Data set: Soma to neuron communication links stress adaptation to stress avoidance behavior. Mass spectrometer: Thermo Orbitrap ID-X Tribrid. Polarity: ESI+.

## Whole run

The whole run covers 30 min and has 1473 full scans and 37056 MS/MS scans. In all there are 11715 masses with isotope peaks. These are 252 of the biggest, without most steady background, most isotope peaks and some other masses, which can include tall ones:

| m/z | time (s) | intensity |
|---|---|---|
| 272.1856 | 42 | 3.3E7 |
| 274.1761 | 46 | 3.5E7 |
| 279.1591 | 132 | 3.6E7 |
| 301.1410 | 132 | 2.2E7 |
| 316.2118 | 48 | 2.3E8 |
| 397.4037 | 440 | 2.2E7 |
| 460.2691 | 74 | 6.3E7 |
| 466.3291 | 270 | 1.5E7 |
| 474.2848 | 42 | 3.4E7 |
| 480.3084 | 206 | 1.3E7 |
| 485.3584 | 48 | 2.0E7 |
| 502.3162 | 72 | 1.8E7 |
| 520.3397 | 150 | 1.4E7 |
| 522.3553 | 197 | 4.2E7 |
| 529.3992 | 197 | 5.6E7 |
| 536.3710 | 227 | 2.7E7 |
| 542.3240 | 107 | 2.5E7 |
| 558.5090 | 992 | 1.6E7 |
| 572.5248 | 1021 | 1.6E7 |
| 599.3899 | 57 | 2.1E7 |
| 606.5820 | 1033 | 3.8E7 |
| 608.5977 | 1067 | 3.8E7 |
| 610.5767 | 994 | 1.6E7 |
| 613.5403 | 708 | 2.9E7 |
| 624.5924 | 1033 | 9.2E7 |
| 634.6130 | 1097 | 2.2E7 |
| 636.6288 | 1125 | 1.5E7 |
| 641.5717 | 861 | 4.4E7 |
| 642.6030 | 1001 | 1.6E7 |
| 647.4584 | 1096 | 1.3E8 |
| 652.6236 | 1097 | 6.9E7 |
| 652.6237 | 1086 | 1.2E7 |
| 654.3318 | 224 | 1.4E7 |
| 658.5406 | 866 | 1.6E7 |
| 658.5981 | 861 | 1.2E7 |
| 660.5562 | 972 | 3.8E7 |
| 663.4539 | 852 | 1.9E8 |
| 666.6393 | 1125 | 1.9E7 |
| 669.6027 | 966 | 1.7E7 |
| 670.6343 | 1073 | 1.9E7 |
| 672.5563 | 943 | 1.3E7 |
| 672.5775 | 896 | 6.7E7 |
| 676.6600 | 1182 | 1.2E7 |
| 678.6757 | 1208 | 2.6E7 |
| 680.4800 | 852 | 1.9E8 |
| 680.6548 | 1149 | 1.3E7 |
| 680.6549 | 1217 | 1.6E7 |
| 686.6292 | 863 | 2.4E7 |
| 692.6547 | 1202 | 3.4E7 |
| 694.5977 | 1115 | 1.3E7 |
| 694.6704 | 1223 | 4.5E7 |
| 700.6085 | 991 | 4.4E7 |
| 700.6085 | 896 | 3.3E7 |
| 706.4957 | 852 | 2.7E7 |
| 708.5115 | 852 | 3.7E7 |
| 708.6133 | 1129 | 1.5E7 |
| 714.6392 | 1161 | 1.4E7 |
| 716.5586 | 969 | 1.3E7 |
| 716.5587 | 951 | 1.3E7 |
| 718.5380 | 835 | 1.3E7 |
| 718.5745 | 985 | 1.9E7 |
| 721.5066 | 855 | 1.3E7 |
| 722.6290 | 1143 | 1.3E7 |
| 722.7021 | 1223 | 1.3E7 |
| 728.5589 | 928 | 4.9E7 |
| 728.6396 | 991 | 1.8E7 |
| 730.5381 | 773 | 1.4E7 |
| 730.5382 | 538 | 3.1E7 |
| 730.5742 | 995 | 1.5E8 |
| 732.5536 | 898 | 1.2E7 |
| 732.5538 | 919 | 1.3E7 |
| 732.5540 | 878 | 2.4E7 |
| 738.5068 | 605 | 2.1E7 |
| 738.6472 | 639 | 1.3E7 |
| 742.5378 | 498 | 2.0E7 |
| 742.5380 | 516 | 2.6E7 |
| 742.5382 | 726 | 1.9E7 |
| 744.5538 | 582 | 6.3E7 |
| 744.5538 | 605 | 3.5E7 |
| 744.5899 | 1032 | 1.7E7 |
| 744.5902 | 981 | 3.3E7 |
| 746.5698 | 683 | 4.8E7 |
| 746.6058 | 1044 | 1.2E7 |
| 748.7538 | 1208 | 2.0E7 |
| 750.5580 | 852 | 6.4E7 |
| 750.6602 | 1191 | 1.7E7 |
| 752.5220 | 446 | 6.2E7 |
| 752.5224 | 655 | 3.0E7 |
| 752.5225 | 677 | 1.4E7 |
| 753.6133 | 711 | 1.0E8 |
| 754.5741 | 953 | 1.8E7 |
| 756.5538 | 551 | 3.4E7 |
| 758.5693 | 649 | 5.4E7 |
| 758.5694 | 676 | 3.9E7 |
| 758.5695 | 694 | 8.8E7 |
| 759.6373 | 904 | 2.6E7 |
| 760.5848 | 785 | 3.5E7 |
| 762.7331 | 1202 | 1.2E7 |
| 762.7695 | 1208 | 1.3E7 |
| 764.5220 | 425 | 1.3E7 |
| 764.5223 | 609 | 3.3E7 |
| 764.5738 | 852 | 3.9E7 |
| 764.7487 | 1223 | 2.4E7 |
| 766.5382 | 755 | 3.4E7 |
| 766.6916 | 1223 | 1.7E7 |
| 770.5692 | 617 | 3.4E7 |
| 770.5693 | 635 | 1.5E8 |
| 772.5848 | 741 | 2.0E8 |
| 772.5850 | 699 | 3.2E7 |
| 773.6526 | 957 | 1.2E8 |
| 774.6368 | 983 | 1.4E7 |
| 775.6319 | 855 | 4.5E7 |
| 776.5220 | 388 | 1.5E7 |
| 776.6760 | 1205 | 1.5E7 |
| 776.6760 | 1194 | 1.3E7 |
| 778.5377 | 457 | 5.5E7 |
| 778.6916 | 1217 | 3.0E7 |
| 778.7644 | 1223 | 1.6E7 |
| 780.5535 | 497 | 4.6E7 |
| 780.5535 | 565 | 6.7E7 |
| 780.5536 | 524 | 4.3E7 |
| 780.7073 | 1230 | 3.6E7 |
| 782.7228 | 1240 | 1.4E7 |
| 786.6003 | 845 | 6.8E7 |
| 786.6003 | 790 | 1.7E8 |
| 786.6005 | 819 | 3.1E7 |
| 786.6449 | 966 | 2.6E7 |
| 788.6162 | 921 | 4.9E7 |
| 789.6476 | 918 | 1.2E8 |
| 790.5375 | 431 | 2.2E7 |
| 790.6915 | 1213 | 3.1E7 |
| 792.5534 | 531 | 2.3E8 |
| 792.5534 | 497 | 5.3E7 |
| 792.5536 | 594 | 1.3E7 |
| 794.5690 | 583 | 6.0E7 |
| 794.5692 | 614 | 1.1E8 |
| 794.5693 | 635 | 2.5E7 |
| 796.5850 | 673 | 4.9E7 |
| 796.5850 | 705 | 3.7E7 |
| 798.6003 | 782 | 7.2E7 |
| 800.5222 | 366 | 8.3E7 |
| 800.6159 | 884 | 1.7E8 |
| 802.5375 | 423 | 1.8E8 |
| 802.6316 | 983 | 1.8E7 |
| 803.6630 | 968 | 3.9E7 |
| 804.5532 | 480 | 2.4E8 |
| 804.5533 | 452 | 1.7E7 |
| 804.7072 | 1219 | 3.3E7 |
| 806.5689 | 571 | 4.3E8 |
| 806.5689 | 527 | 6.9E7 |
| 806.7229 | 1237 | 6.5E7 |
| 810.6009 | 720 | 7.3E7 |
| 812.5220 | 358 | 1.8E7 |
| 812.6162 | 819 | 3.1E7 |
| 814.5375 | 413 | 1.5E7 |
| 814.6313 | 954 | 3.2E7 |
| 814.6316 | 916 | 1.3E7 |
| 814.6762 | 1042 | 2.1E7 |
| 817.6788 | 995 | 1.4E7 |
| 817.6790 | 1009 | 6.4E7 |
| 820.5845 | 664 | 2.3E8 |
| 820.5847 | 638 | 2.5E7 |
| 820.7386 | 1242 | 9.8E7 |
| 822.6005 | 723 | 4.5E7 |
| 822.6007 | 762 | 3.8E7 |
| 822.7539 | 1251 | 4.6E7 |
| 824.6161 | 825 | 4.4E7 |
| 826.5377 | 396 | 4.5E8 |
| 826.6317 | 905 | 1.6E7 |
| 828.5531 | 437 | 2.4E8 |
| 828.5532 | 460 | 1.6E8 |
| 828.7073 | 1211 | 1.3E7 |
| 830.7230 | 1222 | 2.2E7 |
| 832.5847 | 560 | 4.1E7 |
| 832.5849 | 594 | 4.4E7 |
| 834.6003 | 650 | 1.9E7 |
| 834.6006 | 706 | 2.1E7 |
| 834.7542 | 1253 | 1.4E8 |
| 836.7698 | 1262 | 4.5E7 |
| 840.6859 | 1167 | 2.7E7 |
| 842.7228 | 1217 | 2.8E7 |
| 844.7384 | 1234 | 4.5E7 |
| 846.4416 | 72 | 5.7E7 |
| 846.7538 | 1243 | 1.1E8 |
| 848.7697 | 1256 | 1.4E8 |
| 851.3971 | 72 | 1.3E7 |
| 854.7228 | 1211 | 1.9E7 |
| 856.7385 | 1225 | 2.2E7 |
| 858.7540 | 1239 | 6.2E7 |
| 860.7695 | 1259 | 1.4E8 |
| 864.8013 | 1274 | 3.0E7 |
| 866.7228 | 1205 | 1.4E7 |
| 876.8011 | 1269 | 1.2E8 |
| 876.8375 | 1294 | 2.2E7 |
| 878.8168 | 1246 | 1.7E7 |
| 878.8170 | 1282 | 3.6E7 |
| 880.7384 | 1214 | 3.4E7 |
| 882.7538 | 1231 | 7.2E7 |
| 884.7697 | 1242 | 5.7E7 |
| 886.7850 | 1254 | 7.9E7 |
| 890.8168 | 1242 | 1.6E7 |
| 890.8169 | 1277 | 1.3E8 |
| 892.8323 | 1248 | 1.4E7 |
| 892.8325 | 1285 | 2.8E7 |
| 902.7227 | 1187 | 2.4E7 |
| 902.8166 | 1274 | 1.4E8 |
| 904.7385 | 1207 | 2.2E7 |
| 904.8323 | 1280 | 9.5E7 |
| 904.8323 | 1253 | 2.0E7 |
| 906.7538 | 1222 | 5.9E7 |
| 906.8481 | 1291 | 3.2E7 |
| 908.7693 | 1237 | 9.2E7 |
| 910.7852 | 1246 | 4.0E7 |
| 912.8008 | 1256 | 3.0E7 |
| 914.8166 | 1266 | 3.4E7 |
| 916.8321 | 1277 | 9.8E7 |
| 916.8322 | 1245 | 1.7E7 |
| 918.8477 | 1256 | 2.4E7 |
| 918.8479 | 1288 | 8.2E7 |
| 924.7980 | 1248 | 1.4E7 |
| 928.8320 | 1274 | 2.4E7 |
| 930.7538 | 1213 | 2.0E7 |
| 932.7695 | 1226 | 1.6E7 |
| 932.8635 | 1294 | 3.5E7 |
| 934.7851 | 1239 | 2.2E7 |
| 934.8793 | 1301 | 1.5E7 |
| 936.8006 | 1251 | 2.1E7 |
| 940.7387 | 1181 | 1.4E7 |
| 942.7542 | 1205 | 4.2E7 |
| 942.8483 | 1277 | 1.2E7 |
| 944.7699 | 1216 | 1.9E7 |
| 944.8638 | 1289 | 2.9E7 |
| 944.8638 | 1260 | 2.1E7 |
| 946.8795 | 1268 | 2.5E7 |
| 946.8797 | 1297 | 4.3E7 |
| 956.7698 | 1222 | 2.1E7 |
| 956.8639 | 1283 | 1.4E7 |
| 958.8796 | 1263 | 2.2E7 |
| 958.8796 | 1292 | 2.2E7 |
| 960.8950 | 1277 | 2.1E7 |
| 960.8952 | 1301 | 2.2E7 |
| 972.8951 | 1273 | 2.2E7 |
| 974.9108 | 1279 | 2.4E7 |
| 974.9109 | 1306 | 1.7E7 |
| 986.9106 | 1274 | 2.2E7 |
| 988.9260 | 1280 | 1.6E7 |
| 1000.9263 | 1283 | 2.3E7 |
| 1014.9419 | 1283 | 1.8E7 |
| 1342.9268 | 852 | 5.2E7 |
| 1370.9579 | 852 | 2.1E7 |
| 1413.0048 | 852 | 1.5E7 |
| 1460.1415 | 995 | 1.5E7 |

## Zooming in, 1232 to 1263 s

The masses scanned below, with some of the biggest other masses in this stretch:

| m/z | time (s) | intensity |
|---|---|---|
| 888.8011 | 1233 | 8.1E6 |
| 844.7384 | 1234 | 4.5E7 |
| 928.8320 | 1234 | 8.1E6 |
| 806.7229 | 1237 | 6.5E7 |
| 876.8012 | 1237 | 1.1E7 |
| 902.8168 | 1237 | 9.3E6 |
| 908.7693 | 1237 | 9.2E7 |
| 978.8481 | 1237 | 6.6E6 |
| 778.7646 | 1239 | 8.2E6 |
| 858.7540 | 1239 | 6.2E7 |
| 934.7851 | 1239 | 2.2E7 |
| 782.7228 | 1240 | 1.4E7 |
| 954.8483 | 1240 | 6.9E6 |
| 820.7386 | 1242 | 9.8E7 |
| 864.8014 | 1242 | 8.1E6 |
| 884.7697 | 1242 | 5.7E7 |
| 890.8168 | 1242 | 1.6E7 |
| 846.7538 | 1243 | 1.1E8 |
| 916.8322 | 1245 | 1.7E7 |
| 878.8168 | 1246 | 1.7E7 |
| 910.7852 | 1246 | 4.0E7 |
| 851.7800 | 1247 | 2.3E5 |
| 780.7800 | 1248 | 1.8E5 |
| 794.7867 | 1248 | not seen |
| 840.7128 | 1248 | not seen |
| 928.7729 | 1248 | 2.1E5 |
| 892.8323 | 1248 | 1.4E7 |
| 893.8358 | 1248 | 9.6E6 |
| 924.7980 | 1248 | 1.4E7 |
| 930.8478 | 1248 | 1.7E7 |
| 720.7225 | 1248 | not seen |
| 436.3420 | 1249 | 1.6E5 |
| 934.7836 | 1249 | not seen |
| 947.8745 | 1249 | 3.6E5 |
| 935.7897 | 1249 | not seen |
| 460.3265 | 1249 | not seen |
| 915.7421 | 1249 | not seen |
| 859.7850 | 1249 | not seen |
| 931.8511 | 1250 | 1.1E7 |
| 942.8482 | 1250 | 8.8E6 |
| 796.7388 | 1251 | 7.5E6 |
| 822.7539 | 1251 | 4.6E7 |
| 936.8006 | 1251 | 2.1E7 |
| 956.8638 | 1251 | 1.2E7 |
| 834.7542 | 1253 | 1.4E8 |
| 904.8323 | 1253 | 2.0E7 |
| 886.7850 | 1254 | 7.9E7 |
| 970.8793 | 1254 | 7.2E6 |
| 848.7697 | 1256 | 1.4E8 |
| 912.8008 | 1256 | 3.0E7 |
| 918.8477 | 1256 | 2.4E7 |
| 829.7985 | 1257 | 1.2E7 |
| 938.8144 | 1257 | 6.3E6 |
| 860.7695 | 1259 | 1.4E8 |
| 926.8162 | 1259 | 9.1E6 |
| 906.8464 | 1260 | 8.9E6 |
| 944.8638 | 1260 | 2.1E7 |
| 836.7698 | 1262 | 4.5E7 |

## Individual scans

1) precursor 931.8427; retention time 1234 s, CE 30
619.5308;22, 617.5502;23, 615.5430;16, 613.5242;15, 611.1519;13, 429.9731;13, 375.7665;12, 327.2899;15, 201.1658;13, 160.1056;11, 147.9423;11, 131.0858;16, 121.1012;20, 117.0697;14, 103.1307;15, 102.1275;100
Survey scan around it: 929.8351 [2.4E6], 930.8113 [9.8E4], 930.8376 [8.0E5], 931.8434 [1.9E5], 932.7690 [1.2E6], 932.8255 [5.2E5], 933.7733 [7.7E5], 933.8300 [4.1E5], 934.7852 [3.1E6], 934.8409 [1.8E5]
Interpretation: The ion is C58H111N2O6+. This ion alone may not settle the call. Confidence 0.93.
Fragment ions: m/z 102.1275 C6H16N+; m/z 117.0697 C9H9+; m/z 121.1012 C9H13+; m/z 131.0858 C10H11+; m/z 617.5502 C40H73O4+

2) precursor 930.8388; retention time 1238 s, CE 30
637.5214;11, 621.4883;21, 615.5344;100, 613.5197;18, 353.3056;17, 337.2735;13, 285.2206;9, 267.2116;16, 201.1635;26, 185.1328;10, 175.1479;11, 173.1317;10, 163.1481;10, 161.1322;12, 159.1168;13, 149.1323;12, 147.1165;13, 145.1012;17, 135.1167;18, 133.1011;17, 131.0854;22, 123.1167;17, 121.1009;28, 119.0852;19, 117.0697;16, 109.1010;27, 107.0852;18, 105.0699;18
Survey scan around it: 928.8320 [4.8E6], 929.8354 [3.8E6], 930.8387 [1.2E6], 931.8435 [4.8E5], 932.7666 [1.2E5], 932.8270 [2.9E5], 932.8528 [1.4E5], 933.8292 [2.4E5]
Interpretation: Tentative composition C59H110NO6+.

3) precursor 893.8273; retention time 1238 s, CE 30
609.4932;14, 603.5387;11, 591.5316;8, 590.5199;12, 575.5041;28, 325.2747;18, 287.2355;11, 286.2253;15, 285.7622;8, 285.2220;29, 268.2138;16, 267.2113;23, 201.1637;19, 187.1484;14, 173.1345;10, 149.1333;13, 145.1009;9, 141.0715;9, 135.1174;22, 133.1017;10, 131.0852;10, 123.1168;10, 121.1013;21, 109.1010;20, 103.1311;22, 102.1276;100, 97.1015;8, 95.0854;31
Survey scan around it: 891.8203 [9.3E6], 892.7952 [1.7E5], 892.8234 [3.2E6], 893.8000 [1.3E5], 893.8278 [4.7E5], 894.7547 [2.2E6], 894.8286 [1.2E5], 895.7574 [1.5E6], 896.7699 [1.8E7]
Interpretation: The ion is C55H109N2O6+. This ion alone may not settle the call. Confidence 0.97.
Fragment ions: m/z 95.0854 C7H11+; m/z 97.1015 C7H13+; m/z 102.1276 C6H16N+; m/z 109.1010 C8H13+; m/z 121.1013 C9H13+; m/z 123.1168 C9H15+; m/z 131.0852 C10H11+; m/z 133.1017 C10H13+; m/z 135.1174 C10H15+; m/z 145.1009 C11H13+; m/z 187.1484 C14H19+; m/z 201.1637 C15H21+

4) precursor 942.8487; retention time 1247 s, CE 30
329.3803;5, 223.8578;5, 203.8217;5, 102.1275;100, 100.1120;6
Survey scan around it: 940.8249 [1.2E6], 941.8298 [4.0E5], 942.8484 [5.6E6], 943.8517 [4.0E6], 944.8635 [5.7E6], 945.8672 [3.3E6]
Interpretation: Tentative composition C60H112NO6+. Confidence 0.80.

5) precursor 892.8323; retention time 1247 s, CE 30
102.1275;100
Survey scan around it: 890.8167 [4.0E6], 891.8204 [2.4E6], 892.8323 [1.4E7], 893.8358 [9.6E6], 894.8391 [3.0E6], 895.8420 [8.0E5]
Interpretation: Tentative composition C56H110NO6+. Confidence 0.75.

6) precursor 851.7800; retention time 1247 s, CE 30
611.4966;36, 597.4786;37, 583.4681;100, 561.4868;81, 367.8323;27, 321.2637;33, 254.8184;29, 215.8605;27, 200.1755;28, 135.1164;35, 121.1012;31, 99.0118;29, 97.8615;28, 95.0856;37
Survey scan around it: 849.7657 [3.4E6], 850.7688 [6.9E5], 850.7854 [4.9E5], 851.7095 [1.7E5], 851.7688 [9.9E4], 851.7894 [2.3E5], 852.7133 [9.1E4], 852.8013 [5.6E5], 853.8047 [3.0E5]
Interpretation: Tentative composition C52H103N2O6+. This ion alone may not settle the call.

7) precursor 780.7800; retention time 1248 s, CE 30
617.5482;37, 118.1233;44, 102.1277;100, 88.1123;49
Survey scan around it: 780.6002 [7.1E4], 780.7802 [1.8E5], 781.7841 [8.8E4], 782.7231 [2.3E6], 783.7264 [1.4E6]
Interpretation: Tentative composition C50H102NO4+. Confidence 0.70.

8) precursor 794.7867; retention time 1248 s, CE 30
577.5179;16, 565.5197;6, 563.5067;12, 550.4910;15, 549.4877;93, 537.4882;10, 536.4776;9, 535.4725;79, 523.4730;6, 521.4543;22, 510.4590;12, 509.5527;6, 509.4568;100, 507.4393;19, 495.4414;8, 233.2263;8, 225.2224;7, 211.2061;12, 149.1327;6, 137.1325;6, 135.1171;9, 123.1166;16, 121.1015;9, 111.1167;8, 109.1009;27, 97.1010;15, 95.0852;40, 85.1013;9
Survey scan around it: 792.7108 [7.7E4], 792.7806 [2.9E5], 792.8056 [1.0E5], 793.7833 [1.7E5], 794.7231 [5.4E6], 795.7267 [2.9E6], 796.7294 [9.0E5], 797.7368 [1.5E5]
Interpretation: Tentative composition C51H102NO4+. The selected precursor is its M+2 isotope peak.

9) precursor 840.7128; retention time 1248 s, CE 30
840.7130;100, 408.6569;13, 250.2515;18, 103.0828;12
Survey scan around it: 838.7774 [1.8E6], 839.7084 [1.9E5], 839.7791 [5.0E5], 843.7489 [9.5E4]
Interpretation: Tentative composition C52H96NaO6+. The selected precursor is its M+1 isotope peak.

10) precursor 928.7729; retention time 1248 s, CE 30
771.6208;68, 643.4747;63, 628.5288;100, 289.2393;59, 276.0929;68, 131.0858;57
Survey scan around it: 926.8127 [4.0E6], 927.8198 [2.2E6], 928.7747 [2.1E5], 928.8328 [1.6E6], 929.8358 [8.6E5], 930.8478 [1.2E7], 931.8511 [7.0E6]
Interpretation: Tentative composition C56H107KNO6+. This ion alone may not settle the call. The spectrum may be mixed.

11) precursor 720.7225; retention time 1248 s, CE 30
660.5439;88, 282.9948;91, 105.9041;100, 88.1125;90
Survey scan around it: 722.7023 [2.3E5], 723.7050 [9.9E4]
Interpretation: Tentative composition C47H94NO3+. A better scan would help confirm this. Some main peaks are unassigned, so the spectrum may be mixed.

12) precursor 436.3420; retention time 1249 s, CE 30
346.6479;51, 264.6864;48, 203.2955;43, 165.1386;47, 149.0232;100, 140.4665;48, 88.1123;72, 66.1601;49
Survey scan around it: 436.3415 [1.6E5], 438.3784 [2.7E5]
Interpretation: Tentative composition C26H46NO4+. Some main peaks are unassigned, so the spectrum may be mixed.

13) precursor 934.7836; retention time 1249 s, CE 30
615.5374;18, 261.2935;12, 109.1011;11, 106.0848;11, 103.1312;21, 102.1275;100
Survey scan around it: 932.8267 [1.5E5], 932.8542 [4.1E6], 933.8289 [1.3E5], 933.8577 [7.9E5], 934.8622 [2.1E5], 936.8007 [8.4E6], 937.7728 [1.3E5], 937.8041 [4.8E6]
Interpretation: Tentative composition C60H104NO6+. A better scan would help confirm this. Confidence 0.80.
Fragment ions: m/z 109.1011 C8H13+; m/z 615.5374 C43H69NO+•

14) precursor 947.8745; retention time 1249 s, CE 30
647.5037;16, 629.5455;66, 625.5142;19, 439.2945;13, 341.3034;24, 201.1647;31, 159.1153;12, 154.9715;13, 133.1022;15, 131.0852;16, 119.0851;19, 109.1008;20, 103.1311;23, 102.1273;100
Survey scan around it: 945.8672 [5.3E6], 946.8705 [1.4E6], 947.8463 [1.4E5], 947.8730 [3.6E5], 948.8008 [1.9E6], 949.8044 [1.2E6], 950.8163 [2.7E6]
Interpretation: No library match. No confident formula. Fragments with one fitting formula: 131.0852 C10H11+, 119.0851 C9H11+, 109.1008 C8H13+, 102.1273 C6H16N+.

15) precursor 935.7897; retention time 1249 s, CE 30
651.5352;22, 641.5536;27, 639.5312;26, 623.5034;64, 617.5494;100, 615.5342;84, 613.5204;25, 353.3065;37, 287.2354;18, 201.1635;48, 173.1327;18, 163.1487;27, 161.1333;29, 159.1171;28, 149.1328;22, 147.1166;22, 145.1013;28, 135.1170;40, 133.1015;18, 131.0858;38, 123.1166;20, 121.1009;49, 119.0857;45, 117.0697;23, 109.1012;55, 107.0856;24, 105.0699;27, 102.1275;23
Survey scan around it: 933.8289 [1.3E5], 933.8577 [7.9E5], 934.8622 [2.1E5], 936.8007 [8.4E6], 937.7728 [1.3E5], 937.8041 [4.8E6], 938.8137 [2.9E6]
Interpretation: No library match. No confident formula. Fragments with one fitting formula: 159.1171 C12H15+, 147.1166 C11H15+, 145.1013 C11H13+, 135.1170 C10H15+, 123.1166 C9H15+, 121.1009 C9H13+, 119.0857 C9H11+, 117.0697 C9H9+, 109.1012 C8H13+, 107.0856 C8H11+, 105.0699 C8H9+, 102.1275 C6H16N+.

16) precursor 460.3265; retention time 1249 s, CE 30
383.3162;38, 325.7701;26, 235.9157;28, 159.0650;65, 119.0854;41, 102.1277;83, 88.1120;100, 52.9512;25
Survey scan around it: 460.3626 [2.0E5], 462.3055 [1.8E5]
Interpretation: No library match. Candidate ion formulas, none certain: C24H46NO7+ 0.47. Fragments with one fitting formula: 159.0650 C7H11O4+, 119.0854 C9H11+, 102.1277 C6H16N+, 88.1120 C5H14N+.

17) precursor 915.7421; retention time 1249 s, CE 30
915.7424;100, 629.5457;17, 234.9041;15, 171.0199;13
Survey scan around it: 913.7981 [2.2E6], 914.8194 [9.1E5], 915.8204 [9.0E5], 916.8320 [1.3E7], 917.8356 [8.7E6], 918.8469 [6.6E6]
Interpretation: Tentative composition C58H100NaO6+. Confidence 0.72.
Fragment ions: m/z 629.5457 C39H74NaO4+; m/z 915.7424 C58H100NaO6+ precursor

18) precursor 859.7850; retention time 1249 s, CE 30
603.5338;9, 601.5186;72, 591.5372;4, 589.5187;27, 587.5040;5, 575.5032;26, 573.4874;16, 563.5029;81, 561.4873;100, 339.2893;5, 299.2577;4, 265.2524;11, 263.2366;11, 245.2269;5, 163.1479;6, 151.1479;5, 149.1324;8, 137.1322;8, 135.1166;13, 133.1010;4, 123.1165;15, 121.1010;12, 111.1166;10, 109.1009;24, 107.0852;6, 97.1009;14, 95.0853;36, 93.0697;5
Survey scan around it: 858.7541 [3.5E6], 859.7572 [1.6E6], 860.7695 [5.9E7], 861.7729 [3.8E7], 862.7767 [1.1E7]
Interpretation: Tentative composition C54H103N2O5+. Confidence 0.78.
Fragment ions: m/z 93.0697 C7H9+; m/z 95.0853 C7H11+; m/z 97.1009 C7H13+; m/z 107.0852 C8H11+; m/z 109.1009 C8H13+; m/z 111.1166 C8H15+; m/z 121.1010 C9H13+; m/z 123.1165 C9H15+; m/z 135.1166 C10H15+; m/z 137.1322 C10H17+; m/z 149.1324 C11H17+; m/z 151.1479 C11H19+; m/z 163.1479 C12H19+; m/z 245.2269 C18H29+; m/z 263.2366 C18H31O+; m/z 265.2524 C18H33O+; m/z 299.2577 C18H35O3+; m/z 339.2893 C21H39O3+; m/z 561.4873 C36H65O4+; m/z 563.5029 C36H67O4+; m/z 573.4874 C37H65O4+; m/z 575.5032 C37H67O4+; m/z 587.5040 C38H67O4+; m/z 589.5187 C38H69O4+; m/z 601.5186 C39H69O4+; m/z 603.5338 C39H71O4+

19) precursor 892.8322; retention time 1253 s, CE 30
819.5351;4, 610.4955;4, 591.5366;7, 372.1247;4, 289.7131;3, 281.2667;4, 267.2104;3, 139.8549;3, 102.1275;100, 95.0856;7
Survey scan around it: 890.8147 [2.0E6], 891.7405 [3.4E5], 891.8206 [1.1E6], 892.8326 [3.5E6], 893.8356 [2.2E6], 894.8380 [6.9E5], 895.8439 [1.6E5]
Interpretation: Tentative composition C56H110NO6+. Confidence 0.80.
Fragment ions: m/z 95.0856 C7H11+

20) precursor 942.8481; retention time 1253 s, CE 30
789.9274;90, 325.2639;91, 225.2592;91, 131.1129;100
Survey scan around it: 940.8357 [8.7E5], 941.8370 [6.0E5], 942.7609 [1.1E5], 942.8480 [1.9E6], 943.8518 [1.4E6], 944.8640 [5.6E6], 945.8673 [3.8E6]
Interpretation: Tentative composition C60H112NO6+. A better scan would help confirm this.

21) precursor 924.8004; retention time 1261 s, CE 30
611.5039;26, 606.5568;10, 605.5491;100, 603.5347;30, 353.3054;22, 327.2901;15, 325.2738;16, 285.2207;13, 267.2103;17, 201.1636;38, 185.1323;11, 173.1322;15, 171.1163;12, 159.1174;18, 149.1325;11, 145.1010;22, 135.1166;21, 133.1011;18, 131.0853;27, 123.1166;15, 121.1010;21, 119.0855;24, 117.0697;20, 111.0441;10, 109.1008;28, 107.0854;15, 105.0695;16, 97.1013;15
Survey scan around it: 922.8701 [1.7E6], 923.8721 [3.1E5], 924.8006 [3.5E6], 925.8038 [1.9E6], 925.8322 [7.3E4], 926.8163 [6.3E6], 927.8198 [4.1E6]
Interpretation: Likely formula C59H102O6 ([M+NH4]+, ion C59H106NO6+). Confidence 0.97.
Fragment ions: m/z 97.1013 C7H13+; m/z 105.0695 C8H9+; m/z 107.0854 C8H11+; m/z 109.1008 C8H13+; m/z 111.0441 C6H7O2+; m/z 117.0697 C9H9+; m/z 119.0855 C9H11+; m/z 121.1010 C9H13+; m/z 123.1166 C9H15+; m/z 131.0853 C10H11+; m/z 133.1011 C10H13+; m/z 135.1166 C10H15+; m/z 145.1010 C11H13+; m/z 149.1325 C11H17+; m/z 159.1174 C12H15+; m/z 171.1163 C13H15+; m/z 173.1322 C13H17+; m/z 185.1323 C14H17+; m/z 201.1636 C15H21+; m/z 267.2103 C20H27+; m/z 285.2207 C20H29O+; m/z 325.2738 C20H37O3+; m/z 353.3054 C22H41O3+; m/z 603.5347 C39H71O4+; m/z 605.5491 C39H73O4+; m/z 611.5039 C40H67O4+

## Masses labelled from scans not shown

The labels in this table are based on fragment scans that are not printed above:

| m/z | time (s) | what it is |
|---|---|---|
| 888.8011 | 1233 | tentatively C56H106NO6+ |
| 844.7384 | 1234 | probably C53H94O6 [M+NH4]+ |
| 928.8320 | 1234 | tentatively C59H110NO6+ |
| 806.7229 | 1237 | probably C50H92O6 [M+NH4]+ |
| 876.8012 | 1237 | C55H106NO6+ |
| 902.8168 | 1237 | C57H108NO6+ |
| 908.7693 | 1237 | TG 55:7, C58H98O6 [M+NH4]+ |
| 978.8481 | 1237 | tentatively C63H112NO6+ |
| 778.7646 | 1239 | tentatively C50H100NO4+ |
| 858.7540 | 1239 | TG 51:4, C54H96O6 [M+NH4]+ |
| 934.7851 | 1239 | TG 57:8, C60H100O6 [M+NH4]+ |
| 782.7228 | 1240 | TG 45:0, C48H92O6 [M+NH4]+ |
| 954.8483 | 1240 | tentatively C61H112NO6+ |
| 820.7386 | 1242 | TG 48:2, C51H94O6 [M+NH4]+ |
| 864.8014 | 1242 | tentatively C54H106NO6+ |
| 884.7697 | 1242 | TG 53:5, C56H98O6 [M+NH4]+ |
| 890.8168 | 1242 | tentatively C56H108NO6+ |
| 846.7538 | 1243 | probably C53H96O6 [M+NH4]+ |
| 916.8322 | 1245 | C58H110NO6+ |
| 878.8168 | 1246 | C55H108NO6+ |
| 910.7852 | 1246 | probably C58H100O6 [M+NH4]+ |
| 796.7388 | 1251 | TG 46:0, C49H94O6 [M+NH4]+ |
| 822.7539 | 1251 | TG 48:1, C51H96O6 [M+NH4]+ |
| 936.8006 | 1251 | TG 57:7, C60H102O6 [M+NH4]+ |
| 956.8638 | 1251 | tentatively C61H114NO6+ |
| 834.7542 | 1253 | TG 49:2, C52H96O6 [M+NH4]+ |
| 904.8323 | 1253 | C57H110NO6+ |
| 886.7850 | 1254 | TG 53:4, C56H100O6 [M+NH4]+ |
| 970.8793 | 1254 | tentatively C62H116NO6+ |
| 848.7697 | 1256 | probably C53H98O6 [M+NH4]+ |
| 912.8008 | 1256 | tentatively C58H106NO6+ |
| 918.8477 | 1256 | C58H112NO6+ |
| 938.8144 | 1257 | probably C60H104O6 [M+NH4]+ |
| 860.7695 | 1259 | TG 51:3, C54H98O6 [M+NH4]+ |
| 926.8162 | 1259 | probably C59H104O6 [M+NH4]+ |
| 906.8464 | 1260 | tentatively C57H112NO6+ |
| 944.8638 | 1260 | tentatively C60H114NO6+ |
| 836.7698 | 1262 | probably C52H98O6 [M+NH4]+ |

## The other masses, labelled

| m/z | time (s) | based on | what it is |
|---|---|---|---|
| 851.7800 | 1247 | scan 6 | tentatively C52H103N2O6+ |
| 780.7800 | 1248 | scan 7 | tentatively C50H102NO4+ |
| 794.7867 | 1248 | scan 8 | perhaps an isotope peak of C51H102NO4+ (not in the survey scan, so doubtful) |
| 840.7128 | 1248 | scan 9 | perhaps an isotope peak of C52H96NaO6+ (not in the survey scan, so doubtful) |
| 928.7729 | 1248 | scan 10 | tentatively C56H107KNO6+ (the spectrum may be mixed) |
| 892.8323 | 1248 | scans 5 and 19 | tentatively C56H110NO6+ |
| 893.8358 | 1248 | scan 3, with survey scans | probably an isotope peak of 892.8323, and not the ion that its scan alone suggests |
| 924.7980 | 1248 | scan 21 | probably C59H102O6 [M+NH4]+ |
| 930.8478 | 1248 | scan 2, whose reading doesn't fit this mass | unknown |
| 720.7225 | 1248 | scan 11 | tentatively C47H94NO3+ (the spectrum may be mixed) (not in the survey scan, so doubtful) |
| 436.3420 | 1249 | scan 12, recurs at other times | tentatively C26H46NO4+ (the spectrum may be mixed) (perhaps background, or a peak's tail) |
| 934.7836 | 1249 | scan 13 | tentatively C60H104NO6+ (not in the survey scan, so doubtful) |
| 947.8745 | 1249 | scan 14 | unknown |
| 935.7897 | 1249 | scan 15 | unknown |
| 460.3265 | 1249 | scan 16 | unknown |
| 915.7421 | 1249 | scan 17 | tentatively C58H100NaO6+ (not in the survey scan, so doubtful) |
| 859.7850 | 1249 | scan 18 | tentatively C54H103N2O5+ (not in the survey scan, so doubtful) |
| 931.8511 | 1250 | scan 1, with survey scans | probably an isotope peak of 930.8478, and not the ion that its scan alone suggests |
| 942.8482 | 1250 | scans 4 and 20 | tentatively C60H112NO6+ |
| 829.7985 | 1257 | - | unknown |